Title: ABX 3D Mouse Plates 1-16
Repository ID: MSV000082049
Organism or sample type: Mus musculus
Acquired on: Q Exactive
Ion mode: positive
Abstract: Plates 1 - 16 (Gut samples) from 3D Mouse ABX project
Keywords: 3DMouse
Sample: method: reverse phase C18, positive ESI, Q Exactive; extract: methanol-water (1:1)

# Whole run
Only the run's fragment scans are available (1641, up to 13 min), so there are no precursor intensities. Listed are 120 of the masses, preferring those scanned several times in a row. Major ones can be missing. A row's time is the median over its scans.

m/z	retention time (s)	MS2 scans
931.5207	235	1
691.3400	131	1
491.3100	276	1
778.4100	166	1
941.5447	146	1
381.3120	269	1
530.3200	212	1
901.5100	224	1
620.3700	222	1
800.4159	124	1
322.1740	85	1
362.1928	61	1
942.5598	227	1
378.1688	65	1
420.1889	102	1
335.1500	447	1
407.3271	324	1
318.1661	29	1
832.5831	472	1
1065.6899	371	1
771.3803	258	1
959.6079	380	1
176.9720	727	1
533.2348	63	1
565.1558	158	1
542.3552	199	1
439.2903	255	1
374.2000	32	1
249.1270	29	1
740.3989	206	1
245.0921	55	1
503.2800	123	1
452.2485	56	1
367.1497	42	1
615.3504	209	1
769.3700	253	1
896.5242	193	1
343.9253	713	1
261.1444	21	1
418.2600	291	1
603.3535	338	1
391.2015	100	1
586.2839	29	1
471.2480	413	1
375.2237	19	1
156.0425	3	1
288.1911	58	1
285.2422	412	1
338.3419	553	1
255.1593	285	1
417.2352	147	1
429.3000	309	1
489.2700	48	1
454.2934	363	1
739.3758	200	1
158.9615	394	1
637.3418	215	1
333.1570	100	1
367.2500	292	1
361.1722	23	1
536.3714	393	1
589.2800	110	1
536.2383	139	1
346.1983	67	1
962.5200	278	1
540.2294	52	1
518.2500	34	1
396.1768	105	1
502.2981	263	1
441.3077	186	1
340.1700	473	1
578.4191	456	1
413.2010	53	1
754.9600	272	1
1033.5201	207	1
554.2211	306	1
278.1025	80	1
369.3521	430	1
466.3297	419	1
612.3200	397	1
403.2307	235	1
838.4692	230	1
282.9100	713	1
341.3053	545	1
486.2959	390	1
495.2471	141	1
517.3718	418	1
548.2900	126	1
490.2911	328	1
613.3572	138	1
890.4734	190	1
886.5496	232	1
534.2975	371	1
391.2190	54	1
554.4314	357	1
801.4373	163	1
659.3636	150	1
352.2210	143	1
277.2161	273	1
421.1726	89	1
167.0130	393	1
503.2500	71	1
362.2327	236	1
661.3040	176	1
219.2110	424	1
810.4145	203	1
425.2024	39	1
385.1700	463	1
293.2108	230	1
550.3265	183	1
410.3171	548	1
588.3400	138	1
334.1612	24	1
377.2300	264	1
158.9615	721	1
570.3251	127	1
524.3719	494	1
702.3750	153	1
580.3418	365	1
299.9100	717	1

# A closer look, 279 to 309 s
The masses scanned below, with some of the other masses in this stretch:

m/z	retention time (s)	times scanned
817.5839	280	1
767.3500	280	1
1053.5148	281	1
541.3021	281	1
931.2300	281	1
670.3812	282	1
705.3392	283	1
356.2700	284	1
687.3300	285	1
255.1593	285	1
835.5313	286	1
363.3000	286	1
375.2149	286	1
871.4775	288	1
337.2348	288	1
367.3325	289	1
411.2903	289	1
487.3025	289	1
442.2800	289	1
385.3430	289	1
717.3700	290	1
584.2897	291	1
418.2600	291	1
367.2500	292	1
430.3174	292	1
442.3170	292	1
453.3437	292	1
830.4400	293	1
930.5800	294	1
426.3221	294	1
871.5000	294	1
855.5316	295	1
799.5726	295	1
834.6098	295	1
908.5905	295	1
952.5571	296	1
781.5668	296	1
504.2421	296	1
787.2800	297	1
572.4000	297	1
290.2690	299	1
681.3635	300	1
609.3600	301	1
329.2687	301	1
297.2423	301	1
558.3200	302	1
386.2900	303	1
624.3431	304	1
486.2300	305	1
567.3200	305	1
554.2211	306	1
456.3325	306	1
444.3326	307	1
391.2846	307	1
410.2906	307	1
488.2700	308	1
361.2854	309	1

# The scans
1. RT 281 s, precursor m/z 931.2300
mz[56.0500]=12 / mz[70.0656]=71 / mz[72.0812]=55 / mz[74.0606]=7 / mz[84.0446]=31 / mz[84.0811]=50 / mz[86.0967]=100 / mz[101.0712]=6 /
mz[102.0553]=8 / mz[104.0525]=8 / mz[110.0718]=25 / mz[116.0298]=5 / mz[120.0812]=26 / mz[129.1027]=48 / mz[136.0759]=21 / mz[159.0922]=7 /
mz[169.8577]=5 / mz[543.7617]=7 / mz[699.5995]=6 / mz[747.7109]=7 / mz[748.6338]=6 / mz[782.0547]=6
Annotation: Small ions: 159.0922 C10H11N2+, 136.0759 C8H10NO+, 129.1027 C6H13N2O+, 120.0812 C8H10N+, 110.0718 C5H8N3+, 102.0553 C4H8NO2+, 101.0712 C4H9N2O+, 86.0967 C5H12N+, 84.0811 C5H10N+, 84.0446 C4H6NO+, 74.0606 C3H8NO+, 72.0812 C4H10N+, 70.0656 C4H8N+, 56.0500 C3H6N+.

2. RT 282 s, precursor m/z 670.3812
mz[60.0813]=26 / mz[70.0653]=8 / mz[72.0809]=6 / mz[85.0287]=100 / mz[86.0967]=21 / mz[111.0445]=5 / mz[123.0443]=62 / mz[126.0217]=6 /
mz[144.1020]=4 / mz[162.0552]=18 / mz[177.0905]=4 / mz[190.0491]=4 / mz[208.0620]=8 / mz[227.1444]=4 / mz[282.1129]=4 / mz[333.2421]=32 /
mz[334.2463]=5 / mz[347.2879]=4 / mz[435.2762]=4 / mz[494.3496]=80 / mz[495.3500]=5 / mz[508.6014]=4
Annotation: C34H56NO12+; most likely C34H55NO12 as [M+H]+. No structure assigned.
Peaks: 494.3496: C28H48NO6+ (C6H8O6 lost); 435.2762: C25H39O6+; 333.2421: C21H33O3+; 282.1129: C17H16NO3+; 177.0905: C11H13O2+; 162.0552: C9H8NO2+; 144.1020: C7H14NO2+; 123.0443: C7H7O2+; 111.0445: C6H7O2+; 86.0967: C5H12N+; 85.0287: C4H5O2+; 72.0809: C4H10N+; 70.0653: C4H8N+; 60.0813: C3H10N+
Chance of each structure for C34H55NO12 [M+H]+: 0.22 C[N+](C)(C)CC(CC(=O)[O-])OC(=O)CCCCCCCCCCCCCCc1cc(O)cc(OC2OC(C(=O)O)C(O)C(O)C2O)c1 (in silico); 0.78 none of these

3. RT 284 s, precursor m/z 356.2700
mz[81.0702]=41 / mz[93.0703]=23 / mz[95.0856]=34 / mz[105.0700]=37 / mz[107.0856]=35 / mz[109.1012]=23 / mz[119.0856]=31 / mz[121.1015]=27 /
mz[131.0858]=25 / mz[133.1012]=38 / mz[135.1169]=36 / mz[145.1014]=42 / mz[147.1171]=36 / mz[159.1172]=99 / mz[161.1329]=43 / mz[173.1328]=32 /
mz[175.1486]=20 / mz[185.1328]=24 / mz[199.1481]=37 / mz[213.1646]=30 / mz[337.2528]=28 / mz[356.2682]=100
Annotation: Formula only (level 4): ion C22H34N3O+; adduct uncertain.
Peaks: 356.2682: C22H34N3O+ precursor; 337.2528: C22H31N3+•; 213.1646: C16H21+ (C6H13N3O lost); 199.1481: C15H19+ (C7H15N3O lost); 185.1328: C14H17+ (C8H17N3O lost); 175.1486: C13H19+ (C9H15N3O lost); 173.1328: C13H17+ (C9H17N3O lost); 161.1329: C12H17+ (C10H17N3O lost); 159.1172: C12H15+ (C10H19N3O lost); 147.1171: C11H15+; 145.1014: C11H13+; 135.1169: C10H15+; 133.1012: C10H13+; 131.0858: C10H11+; 121.1015: C9H13+; 119.0856: C9H11+; 109.1012: C8H13+; 107.0856: C8H11+; 105.0700: C8H9+; 95.0856: C7H11+; 93.0703: C7H9+; 81.0702: C6H9+

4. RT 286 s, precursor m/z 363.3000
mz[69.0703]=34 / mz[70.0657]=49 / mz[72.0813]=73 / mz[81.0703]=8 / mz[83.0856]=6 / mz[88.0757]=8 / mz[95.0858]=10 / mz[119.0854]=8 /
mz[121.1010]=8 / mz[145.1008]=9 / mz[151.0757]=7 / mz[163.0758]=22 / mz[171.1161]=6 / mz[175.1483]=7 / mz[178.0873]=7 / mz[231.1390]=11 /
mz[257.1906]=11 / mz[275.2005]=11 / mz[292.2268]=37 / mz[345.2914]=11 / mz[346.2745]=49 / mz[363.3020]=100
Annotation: C22H39N2O2+; most likely C22H38N2O2 as [M+H]+. No structure assigned.
Peaks: 363.3020: C22H39N2O2+ precursor; 346.2745: C22H36NO2+ (NH3 lost); 345.2914: C22H37N2O+ (H2O lost); 292.2268: C18H30NO2+ (C4H9N lost); 275.2005: C18H27O2+ (C4H12N2 lost); 178.0873: C10H12NO2+ (C12H27N lost); 175.1483: C13H19+ (C9H20N2O2 lost); 163.0758: C10H11O2+; 151.0757: C9H11O2+; 145.1008: C11H13+; 121.1010: C9H13+; 119.0854: C9H11+; 95.0858: C7H11+; 88.0757: C4H10NO+; 83.0856: C6H11+; 81.0703: C6H9+; 72.0813: C4H10N+; 70.0657: C4H8N+; 69.0703: C5H9+

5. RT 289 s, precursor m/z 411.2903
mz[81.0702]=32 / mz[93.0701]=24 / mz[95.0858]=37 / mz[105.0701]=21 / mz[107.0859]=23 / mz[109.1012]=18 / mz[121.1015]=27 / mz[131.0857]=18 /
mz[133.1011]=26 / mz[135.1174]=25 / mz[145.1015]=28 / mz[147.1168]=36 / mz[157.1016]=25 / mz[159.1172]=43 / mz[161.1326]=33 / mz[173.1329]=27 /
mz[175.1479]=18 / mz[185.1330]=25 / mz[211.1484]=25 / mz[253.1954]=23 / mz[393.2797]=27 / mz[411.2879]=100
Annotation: The ion is C27H39O3+.
Peaks: 411.2879: C27H39O3+ precursor; 393.2797: C27H37O2+ (H2O lost); 253.1954: C19H25+ (C8H14O3 lost); 211.1484: C16H19+; 185.1330: C14H17+; 175.1479: C13H19+; 173.1329: C13H17+; 161.1326: C12H17+; 159.1172: C12H15+; 157.1016: C12H13+; 147.1168: C11H15+; 145.1015: C11H13+; 135.1174: C10H15+; 133.1011: C10H13+; 131.0857: C10H11+; 121.1015: C9H13+; 109.1012: C8H13+; 107.0859: C8H11+; 105.0701: C8H9+; 95.0858: C7H11+; 93.0701: C7H9+; 81.0702: C6H9+

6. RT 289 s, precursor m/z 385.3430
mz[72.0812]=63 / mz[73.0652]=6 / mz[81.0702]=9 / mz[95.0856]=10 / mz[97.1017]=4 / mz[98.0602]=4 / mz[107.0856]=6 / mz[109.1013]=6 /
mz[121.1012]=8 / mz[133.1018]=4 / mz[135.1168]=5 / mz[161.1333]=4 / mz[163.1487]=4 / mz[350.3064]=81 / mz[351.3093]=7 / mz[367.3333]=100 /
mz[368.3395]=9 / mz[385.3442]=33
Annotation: C22H45N2O3+; most likely C22H44N2O3 as [M+H]+. No structure assigned.
Peaks: 385.3442: C22H45N2O3+ precursor; 367.3333: C22H43N2O2+ (H2O lost); 350.3064: C22H40NO2+ (H2O + NH3 lost); 163.1487: C12H19+; 161.1333: C12H17+; 135.1168: C10H15+; 121.1012: C9H13+; 109.1013: C8H13+; 107.0856: C8H11+; 98.0602: C5H8NO+; 95.0856: C7H11+; 81.0702: C6H9+; 73.0652: C4H9O+; 72.0812: C4H10N+

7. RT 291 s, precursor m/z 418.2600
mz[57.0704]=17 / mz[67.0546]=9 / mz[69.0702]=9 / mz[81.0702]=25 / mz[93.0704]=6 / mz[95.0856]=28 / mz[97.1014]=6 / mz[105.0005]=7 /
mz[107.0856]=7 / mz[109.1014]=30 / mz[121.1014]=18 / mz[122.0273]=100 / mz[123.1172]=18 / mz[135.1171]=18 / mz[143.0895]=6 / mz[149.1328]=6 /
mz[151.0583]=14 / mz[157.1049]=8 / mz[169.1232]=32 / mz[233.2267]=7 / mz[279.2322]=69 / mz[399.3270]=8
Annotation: C21H40NO5S+; most likely C21H39NO5S as [M+H]+. No structure assigned.
Peaks: 279.2322: C18H31O2+ (C3H9NO3S lost); 233.2267: C17H29+ (C4H11NO5S lost); 169.1232: C10H17O2+; 157.1049: C9H17S+; 151.0583: C9H11S+; 149.1328: C11H17+; 143.0895: C8H15S+; 135.1171: C10H15+; 123.1172: C9H15+; 122.0273: C3H8NO2S+; 121.1014: C9H13+; 109.1014: C8H13+; 107.0856: C8H11+; 105.0005: C3H5O2S+; 97.1014: C7H13+; 95.0856: C7H11+; 93.0704: C7H9+; 81.0702: C6H9+; 69.0702: C5H9+; 67.0546: C5H7+; 57.0704: C4H9+

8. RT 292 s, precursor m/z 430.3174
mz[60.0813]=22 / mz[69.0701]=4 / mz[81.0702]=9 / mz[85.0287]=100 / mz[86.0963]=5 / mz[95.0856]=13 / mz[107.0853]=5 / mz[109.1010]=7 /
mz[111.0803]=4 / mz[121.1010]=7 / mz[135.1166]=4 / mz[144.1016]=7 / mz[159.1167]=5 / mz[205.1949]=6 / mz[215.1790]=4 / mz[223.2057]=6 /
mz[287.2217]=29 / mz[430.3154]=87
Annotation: acylcarnitine; CAR 16:1;O2; C23H43NO6; [M+H]+. Only the carbons, unsaturation and extra oxygens of the chain are known.
Peaks: 430.3154: C23H44NO6+ precursor; 287.2217: C16H31O4+ (C7H13NO2 lost); 223.2057: C15H27O+; 215.1790: C16H23+; 205.1949: C15H25+; 159.1167: C12H15+; 144.1016: C7H14NO2+; 135.1166: C10H15+; 121.1010: C9H13+; 111.0803: C7H11O+; 109.1010: C8H13+; 107.0853: C8H11+; 95.0856: C7H11+; 86.0963: C5H12N+; 85.0287: C4H5O2+; 81.0702: C6H9+; 69.0701: C5H9+; 60.0813: C3H10N+

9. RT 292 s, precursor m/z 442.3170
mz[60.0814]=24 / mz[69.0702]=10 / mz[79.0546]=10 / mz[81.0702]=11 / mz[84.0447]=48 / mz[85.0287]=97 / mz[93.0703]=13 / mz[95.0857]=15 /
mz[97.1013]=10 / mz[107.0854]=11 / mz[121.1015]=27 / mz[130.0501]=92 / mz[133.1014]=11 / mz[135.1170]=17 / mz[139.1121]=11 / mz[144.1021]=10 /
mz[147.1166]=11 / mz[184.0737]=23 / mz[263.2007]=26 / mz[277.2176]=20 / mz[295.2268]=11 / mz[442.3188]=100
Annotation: [M+H]+ of CAR 17:2;O2, C24H43NO6 (rule-based lipid annotation).
Peaks: 442.3188: C24H44NO6+ precursor; 295.2268: C18H31O3+ (C6H13NO3 lost); 277.2176: C18H29O2+ (C6H15NO4 lost); 263.2007: C17H27O2+ (C7H17NO4 lost); 147.1166: C11H15+; 144.1021: C7H14NO2+; 139.1121: C9H15O+; 135.1170: C10H15+; 133.1014: C10H13+; 130.0501: C5H8NO3+; 121.1015: C9H13+; 107.0854: C8H11+; 97.1013: C7H13+; 95.0857: C7H11+; 93.0703: C7H9+; 85.0287: C4H5O2+; 84.0447: C4H6NO+; 81.0702: C6H9+; 79.0546: C6H7+; 69.0702: C5H9+; 60.0814: C3H10N+

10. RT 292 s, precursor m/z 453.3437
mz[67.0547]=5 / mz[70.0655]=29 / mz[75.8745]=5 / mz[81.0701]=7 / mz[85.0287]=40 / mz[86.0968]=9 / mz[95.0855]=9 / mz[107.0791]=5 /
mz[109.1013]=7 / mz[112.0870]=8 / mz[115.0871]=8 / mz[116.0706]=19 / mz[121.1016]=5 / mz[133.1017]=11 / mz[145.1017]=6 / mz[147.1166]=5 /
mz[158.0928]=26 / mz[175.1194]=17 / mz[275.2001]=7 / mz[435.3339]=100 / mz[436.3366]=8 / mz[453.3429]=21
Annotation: C24H45N4O4+; most likely C24H44N4O4 as [M+H]+. No structure assigned. Likely class: Carboxylic acids and derivatives.
Peaks: 453.3429: C24H45N4O4+ precursor; 435.3339: C24H43N4O3+ (H2O lost); 275.2001: C18H27O2+ (C6H18N4O2 lost); 175.1194: C6H15N4O2+; 158.0928: C6H12N3O2+; 147.1166: C11H15+; 145.1017: C11H13+; 133.1017: C10H13+; 121.1016: C9H13+; 116.0706: C5H10NO2+; 115.0871: C5H11N2O+; 112.0870: C5H10N3+; 109.1013: C8H13+; 95.0855: C7H11+; 86.0968: C5H12N+; 85.0287: C4H5O2+; 81.0701: C6H9+; 70.0655: C4H8N+; 67.0547: C5H7+

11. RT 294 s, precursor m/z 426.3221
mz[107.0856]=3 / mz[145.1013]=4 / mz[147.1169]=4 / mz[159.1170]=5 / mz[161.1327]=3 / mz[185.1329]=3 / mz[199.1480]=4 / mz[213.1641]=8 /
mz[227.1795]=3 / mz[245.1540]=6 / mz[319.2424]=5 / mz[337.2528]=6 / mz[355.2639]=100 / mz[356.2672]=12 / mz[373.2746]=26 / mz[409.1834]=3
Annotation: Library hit: cholic acid; C24H40O5; [M+NH4]+; CC(CCC(=O)O)C1CCC2C3C(O)CC4CC(O)CCC4(C)C3CC(O)C12C. A positional isomer or stereoisomer could give the same spectrum.
Peaks: 373.2746: C24H37O3+ (2 H2O + NH3 lost); 355.2639: C24H35O2+; 337.2528: C24H33O+; 227.1795: C17H23+; 213.1641: C16H21+; 199.1480: C15H19+; 185.1329: C14H17+; 161.1327: C12H17+; 159.1170: C12H15+; 147.1169: C11H15+; 145.1013: C11H13+; 107.0856: C8H11+

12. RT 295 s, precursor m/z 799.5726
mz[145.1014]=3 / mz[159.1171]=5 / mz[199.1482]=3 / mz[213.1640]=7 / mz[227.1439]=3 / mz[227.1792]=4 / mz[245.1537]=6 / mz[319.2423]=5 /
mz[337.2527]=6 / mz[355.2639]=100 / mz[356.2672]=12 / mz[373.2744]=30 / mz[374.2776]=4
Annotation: The ion is C48H79O9+. This ion alone may not settle the call.
Peaks: 373.2744: C24H37O3+; 355.2639: C24H35O2+; 337.2527: C24H33O+; 319.2423: C24H31+; 245.1537: C16H21O2+; 213.1640: C16H21+; 159.1171: C12H15+

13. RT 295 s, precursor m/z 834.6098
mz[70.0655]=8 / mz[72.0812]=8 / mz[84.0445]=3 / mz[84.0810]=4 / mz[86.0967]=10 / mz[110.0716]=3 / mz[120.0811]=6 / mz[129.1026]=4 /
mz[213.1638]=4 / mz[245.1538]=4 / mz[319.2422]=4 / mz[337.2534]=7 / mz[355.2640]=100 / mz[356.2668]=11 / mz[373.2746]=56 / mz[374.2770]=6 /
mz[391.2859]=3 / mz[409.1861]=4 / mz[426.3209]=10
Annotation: Elutes with scan 11, and together they fit one molecule, C24H40O5, as [M+NH4]+ there and [2M+NH4]+ here. The ion is then C48H84NO10+.
Peaks: 426.3209: C24H44NO5+; 409.1861: C21H29O8+; 373.2746: C24H37O3+; 355.2640: C24H35O2+; 337.2534: C24H33O+; 319.2422: C24H31+; 245.1538: C16H21O2+; 213.1638: C16H21+; 120.0811: C8H10N+; 86.0967: C5H12N+; 84.0810: C5H10N+; 72.0812: C4H10N+; 70.0655: C4H8N+

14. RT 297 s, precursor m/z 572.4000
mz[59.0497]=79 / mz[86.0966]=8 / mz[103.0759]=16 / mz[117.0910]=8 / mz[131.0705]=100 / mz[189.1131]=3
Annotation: C27H58NO11+; most likely C27H54O11 as [M+NH4]+. No structure assigned.
Peaks: 131.0705: C6H11O3+; 117.0910: C6H13O2+; 103.0759: C5H11O2+; 59.0497: C3H7O+
Chance of each structure for C27H54O11 [M+NH4]+: 0.10 CC(O)COC(C)COC(C)COC(C)COC(C)COC(C)COC(C)COC(C)COC(C)C(=O)O (in silico); 0.08 CC(O)COC(C)COC(C)COC(C)C(=O)OC(C)COC(C)COC(C)COC(C)COC(C)CO; 0.07 CC(O)COC(C)COC(C)COC(C)COC(C)COC(C)COC(C)COC(C)COCCC(=O)O; 0.75 none of these

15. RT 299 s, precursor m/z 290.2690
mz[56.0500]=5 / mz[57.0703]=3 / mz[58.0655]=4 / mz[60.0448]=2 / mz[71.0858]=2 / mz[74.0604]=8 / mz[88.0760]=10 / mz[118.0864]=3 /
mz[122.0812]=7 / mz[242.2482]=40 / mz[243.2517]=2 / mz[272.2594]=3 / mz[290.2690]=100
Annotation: C16H36NO3+; most likely C16H35NO3 as [M+H]+. No structure assigned. Likely class: Organonitrogen compounds.
Peaks: 290.2690: C16H36NO3+ precursor; 272.2594: C16H34NO2+ (H2O lost); 242.2482: C15H32NO+ (CH4O2 lost); 122.0812: C4H12NO3+ (C12H24 lost); 118.0864: C5H12NO2+ (C11H24O lost); 88.0760: C4H10NO+; 74.0604: C3H8NO+; 58.0655: C3H8N+; 57.0703: C4H9+; 56.0500: C3H6N+
Chance of each structure for C16H35NO3 [M+H]+: 0.49 N,N-bis(2-hydroxyethyl)dodecan-1-amine oxide, CCCCCCCCCCCC[N+]([O-])(CCO)CCO; 0.51 none of these

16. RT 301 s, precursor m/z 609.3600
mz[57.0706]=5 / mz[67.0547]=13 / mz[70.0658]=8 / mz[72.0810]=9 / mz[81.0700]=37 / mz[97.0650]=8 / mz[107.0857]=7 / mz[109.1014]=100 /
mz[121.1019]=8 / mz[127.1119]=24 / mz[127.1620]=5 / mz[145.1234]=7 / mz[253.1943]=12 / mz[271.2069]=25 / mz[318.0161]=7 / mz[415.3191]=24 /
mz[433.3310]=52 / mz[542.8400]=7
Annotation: The ion is C33H53O10+. Likely class: Steroids and steroid derivatives.
Peaks: 433.3310: C27H45O4+ (C6H8O6 lost); 271.2069: C19H27O+; 145.1234: C8H17O2+; 127.1119: C8H15O+; 121.1019: C9H13+; 109.1014: C8H13+; 107.0857: C8H11+; 97.0650: C6H9O+; 81.0700: C6H9+; 67.0547: C5H7+; 57.0706: C4H9+

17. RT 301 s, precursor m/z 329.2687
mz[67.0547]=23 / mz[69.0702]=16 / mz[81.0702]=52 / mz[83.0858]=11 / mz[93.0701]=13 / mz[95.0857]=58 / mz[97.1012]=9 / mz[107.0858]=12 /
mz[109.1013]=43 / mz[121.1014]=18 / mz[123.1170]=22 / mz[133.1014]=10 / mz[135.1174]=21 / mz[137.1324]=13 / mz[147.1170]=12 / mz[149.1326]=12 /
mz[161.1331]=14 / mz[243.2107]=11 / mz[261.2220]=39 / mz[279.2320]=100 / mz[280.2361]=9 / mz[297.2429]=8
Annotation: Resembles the [M+H-H2O]+ spectrum of FA 18:1;O methyl ester (m/z 295.2632); the precursor differs by +H2O2. 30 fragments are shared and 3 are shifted. That gives C19H37O4+. The link is tentative.
Peaks: 297.2429: C18H33O3+ (CH4O lost); 279.2320: C18H31O2+; 161.1331: C12H17+; 149.1326: C11H17+; 147.1170: C11H15+; 137.1324: C10H17+ (C9H20O4 lost); 135.1174: C10H15+; 133.1014: C10H13+; 123.1170: C9H15+; 121.1014: C9H13+; 109.1013: C8H13+; 107.0858: C8H11+; 97.1012: C7H13+; 95.0857: C7H11+; 93.0701: C7H9+; 83.0858: C6H11+; 81.0702: C6H9+; 69.0702: C5H9+; 67.0547: C5H7+

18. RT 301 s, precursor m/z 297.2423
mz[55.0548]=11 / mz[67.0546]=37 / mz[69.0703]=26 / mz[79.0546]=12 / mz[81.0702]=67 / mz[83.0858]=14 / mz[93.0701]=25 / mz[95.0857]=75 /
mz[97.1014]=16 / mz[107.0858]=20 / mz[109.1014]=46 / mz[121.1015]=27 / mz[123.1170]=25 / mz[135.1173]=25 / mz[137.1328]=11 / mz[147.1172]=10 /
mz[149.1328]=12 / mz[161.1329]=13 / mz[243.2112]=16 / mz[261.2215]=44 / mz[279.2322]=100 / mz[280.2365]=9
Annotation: The ion is C18H33O3+.
Peaks: 279.2322: C18H31O2+ (H2O lost); 261.2215: C18H29O+ (2 H2O lost); 243.2112: C18H27+ (3 H2O lost); 161.1329: C12H17+; 149.1328: C11H17+ (C7H16O3 lost); 147.1172: C11H15+; 137.1328: C10H17+ (C8H16O3 lost); 135.1173: C10H15+ (C8H18O3 lost); 123.1170: C9H15+ (C9H18O3 lost); 121.1015: C9H13+ (C9H20O3 lost); 109.1014: C8H13+ (C10H20O3 lost); 107.0858: C8H11+ (C10H22O3 lost); 97.1014: C7H13+; 95.0857: C7H11+; 93.0701: C7H9+; 83.0858: C6H11+; 81.0702: C6H9+; 79.0546: C6H7+; 69.0703: C5H9+; 67.0546: C5H7+; 55.0548: C4H7+

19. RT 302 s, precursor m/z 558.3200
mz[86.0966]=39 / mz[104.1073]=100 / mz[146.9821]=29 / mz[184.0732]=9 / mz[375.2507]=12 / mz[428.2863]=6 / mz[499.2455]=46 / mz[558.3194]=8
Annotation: C26H50NNaO8P+; most likely C26H50NO8P as [M+Na]+. No structure assigned. Likely class: Glycerophospholipids.
Peaks: 558.3194: C26H50NNaO8P+ precursor; 499.2455: C23H41NaO8P+ (C3H9N lost); 375.2507: C21H36NaO4+ (C5H14NO4P lost); 146.9821: C2H5NaO4P+; 104.1073: C5H14NO+; 86.0966: C5H12N+

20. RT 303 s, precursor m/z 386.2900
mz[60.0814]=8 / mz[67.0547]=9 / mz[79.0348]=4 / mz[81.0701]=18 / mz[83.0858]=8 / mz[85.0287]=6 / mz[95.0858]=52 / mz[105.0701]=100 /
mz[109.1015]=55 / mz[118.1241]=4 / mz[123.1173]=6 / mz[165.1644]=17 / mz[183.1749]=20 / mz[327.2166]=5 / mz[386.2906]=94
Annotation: The ion is C21H40NO5+.
Peaks: 386.2906: C21H40NO5+ precursor; 327.2166: C18H31O5+ (C3H9N lost); 183.1749: C12H23O+; 165.1644: C12H21+; 123.1173: C9H15+; 109.1015: C8H13+; 105.0701: C8H9+; 95.0858: C7H11+; 85.0287: C4H5O2+; 83.0858: C6H11+; 81.0701: C6H9+; 67.0547: C5H7+; 60.0814: C3H10N+

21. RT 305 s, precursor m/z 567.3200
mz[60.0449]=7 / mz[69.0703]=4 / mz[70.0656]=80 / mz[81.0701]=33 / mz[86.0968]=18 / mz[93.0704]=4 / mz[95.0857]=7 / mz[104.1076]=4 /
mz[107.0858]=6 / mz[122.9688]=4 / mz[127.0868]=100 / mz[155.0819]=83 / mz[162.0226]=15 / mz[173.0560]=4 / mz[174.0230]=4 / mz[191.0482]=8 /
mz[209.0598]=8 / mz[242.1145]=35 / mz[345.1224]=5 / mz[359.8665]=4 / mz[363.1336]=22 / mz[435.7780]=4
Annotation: C28H47N4O6S+; most likely C28H46N4O6S as [M+H]+. No structure assigned.
Peaks: 363.1336: C13H23N4O6S+; 345.1224: C13H21N4O5S+; 242.1145: C10H16N3O4+; 191.0482: C6H11N2O3S+; 174.0230: C6H8NO3S+; 162.0226: C5H8NO3S+; 155.0819: C7H11N2O2+; 127.0868: C6H11N2O+; 107.0858: C8H11+; 104.1076: C5H14NO+; 95.0857: C7H11+; 93.0704: C7H9+; 86.0968: C5H12N+; 81.0701: C6H9+; 70.0656: C4H8N+; 60.0449: C2H6NO+
Chance of each structure for C28H46N4O6S [M+H]+: 0.18 CC(C)=CCCC(C)=CCCC(C)=CCSCC(NC(=O)C(CO)NC(=O)C1CCCN1C(=O)CN)C(=O)O (in silico); 0.82 none of these

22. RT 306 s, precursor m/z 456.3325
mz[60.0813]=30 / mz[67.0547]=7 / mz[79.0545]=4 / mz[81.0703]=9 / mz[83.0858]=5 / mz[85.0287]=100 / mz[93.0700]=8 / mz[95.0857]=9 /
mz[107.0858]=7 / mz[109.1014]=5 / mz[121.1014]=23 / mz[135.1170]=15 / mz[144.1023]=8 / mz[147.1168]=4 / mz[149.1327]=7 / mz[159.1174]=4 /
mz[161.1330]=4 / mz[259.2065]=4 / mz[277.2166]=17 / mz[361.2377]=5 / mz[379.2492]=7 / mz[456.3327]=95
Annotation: Lipid: CAR 18:2;O2 (C25H45NO6, [M+H]+).
Peaks: 456.3327: C25H46NO6+ precursor; 379.2492: C22H35O5+; 361.2377: C22H33O4+; 277.2166: C18H29O2+ (C7H17NO4 lost); 161.1330: C12H17+; 159.1174: C12H15+; 149.1327: C11H17+; 147.1168: C11H15+; 144.1023: C7H14NO2+; 135.1170: C10H15+; 121.1014: C9H13+; 109.1014: C8H13+; 107.0858: C8H11+; 95.0857: C7H11+; 93.0700: C7H9+; 85.0287: C4H5O2+; 83.0858: C6H11+; 81.0703: C6H9+; 79.0545: C6H7+; 67.0547: C5H7+; 60.0813: C3H10N+

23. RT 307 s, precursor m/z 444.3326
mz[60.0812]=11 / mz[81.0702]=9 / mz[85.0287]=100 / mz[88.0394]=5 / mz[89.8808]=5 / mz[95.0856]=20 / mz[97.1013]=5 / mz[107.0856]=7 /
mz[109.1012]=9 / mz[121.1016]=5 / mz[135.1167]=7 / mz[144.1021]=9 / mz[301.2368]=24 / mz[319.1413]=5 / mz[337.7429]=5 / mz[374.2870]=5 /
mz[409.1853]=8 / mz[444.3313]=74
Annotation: CAR 17:1;O2, C24H45NO6, [M+H]+; acylcarnitine by its class-specific fragments. The places of the oxygens and of any double bond are not determined.
Peaks: 444.3313: C24H46NO6+ precursor; 301.2368: C17H33O4+ (C7H13NO2 lost); 144.1021: C7H14NO2+; 135.1167: C10H15+; 121.1016: C9H13+; 109.1012: C8H13+; 107.0856: C8H11+; 97.1013: C7H13+; 95.0856: C7H11+; 88.0394: C3H6NO2+; 85.0287: C4H5O2+; 81.0702: C6H9+; 60.0812: C3H10N+

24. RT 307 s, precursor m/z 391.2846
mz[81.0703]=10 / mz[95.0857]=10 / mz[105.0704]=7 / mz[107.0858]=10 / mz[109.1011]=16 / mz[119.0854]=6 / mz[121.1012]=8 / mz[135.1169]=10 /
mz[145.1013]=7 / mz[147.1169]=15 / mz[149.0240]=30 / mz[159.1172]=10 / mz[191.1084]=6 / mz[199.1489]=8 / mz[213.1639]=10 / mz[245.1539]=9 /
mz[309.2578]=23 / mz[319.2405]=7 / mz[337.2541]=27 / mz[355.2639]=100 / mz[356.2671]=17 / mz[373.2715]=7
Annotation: The ion is C24H39O4+. Likely class: Steroids and steroid derivatives.
Peaks: 355.2639: C24H35O2+ (2 H2O lost); 337.2541: C24H33O+ (3 H2O lost); 309.2578: C23H33+; 245.1539: C16H21O2+ (C8H18O2 lost); 213.1639: C16H21+ (C8H18O4 lost); 199.1489: C15H19+ (C9H20O4 lost); 159.1172: C12H15+; 149.0240: C8H5O3+; 147.1169: C11H15+; 145.1013: C11H13+; 135.1169: C10H15+; 121.1012: C9H13+; 119.0854: C9H11+; 109.1011: C8H13+; 107.0858: C8H11+; 105.0704: C8H9+; 95.0857: C7H11+; 81.0703: C6H9+

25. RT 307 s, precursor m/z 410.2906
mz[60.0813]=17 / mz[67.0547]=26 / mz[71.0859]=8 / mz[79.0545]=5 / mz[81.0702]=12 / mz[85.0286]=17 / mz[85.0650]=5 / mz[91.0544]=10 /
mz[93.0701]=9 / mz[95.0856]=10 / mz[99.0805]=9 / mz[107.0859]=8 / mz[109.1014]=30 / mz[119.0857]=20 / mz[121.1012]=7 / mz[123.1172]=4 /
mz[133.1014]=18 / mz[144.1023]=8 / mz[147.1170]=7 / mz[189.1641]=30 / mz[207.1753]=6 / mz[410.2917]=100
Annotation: acylcarnitine; CAR 16:3;O; C23H39NO5; [M+H]+. Only the carbons, unsaturation and extra oxygens of the chain are known.
Peaks: 410.2917: C23H40NO5+ precursor; 207.1753: C14H23O+; 189.1641: C14H21+; 147.1170: C11H15+; 144.1023: C7H14NO2+; 133.1014: C10H13+; 123.1172: C9H15+; 121.1012: C9H13+; 119.0857: C9H11+; 109.1014: C8H13+; 107.0859: C8H11+; 99.0805: C6H11O+; 95.0856: C7H11+; 93.0701: C7H9+; 91.0544: C7H7+; 85.0650: C5H9O+; 85.0286: C4H5O2+; 81.0702: C6H9+; 79.0545: C6H7+; 71.0859: C5H11+; 67.0547: C5H7+; 60.0813: C3H10N+

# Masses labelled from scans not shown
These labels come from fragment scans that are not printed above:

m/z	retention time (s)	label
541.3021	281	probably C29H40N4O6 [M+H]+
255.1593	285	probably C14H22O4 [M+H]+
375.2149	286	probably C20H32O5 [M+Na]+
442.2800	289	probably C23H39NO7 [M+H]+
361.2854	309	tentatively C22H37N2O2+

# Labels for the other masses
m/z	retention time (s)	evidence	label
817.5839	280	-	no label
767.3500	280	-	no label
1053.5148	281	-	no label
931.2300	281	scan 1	no label
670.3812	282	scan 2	probably C34H55NO12 [M+H]+
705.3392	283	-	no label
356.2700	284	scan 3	C22H34N3O+
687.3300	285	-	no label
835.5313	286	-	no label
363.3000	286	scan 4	probably C22H38N2O2 [M+H]+
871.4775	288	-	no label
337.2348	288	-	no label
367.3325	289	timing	probably [M+H-H2O]+ of the molecule that gives 385.3430 (C22H44N2O3)
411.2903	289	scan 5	C27H39O3+
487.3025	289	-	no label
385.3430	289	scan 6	probably C22H44N2O3 [M+H]+
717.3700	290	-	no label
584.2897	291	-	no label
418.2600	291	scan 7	probably C21H39NO5S [M+H]+
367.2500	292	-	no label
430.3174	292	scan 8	CAR 16:1;O2, C23H43NO6 [M+H]+
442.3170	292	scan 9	CAR 17:2;O2, C24H43NO6 [M+H]+
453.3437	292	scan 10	probably C24H44N4O4 [M+H]+
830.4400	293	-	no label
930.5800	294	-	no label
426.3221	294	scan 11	putatively cholic acid, C24H40O5 [M+NH4]+
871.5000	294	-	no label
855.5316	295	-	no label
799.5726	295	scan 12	probably C48H79O9+
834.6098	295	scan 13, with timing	probably [2M+NH4]+ of the molecule that gives 426.3221 (putatively cholic acid)
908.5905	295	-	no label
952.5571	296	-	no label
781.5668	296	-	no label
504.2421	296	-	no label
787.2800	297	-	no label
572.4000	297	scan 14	probably C27H54O11 [M+NH4]+
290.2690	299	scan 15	probably C16H35NO3 [M+H]+
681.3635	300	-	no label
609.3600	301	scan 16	C33H53O10+
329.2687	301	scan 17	C19H37O4+
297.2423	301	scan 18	C18H33O3+
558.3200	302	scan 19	probably C26H50NO8P [M+Na]+
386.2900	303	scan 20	C21H40NO5+
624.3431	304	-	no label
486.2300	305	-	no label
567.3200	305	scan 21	probably C28H46N4O6S [M+H]+
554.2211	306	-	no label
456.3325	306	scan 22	CAR 18:2;O2, C25H45NO6 [M+H]+
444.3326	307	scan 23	CAR 17:1;O2, C24H45NO6 [M+H]+
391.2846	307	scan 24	C24H39O4+
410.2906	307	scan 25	CAR 16:3;O, C23H39NO5 [M+H]+
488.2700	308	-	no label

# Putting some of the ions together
- At 289 s, 2 masses probably come from one molecule, C22H44N2O3: 385.3430 [M+H]+ and 367.3325 [M+H-H2O]+.
- At 294 s, 2 masses probably come from one molecule, putatively cholic acid (C24H40O5): 426.3221 [M+NH4]+ and 834.6098 [2M+NH4]+.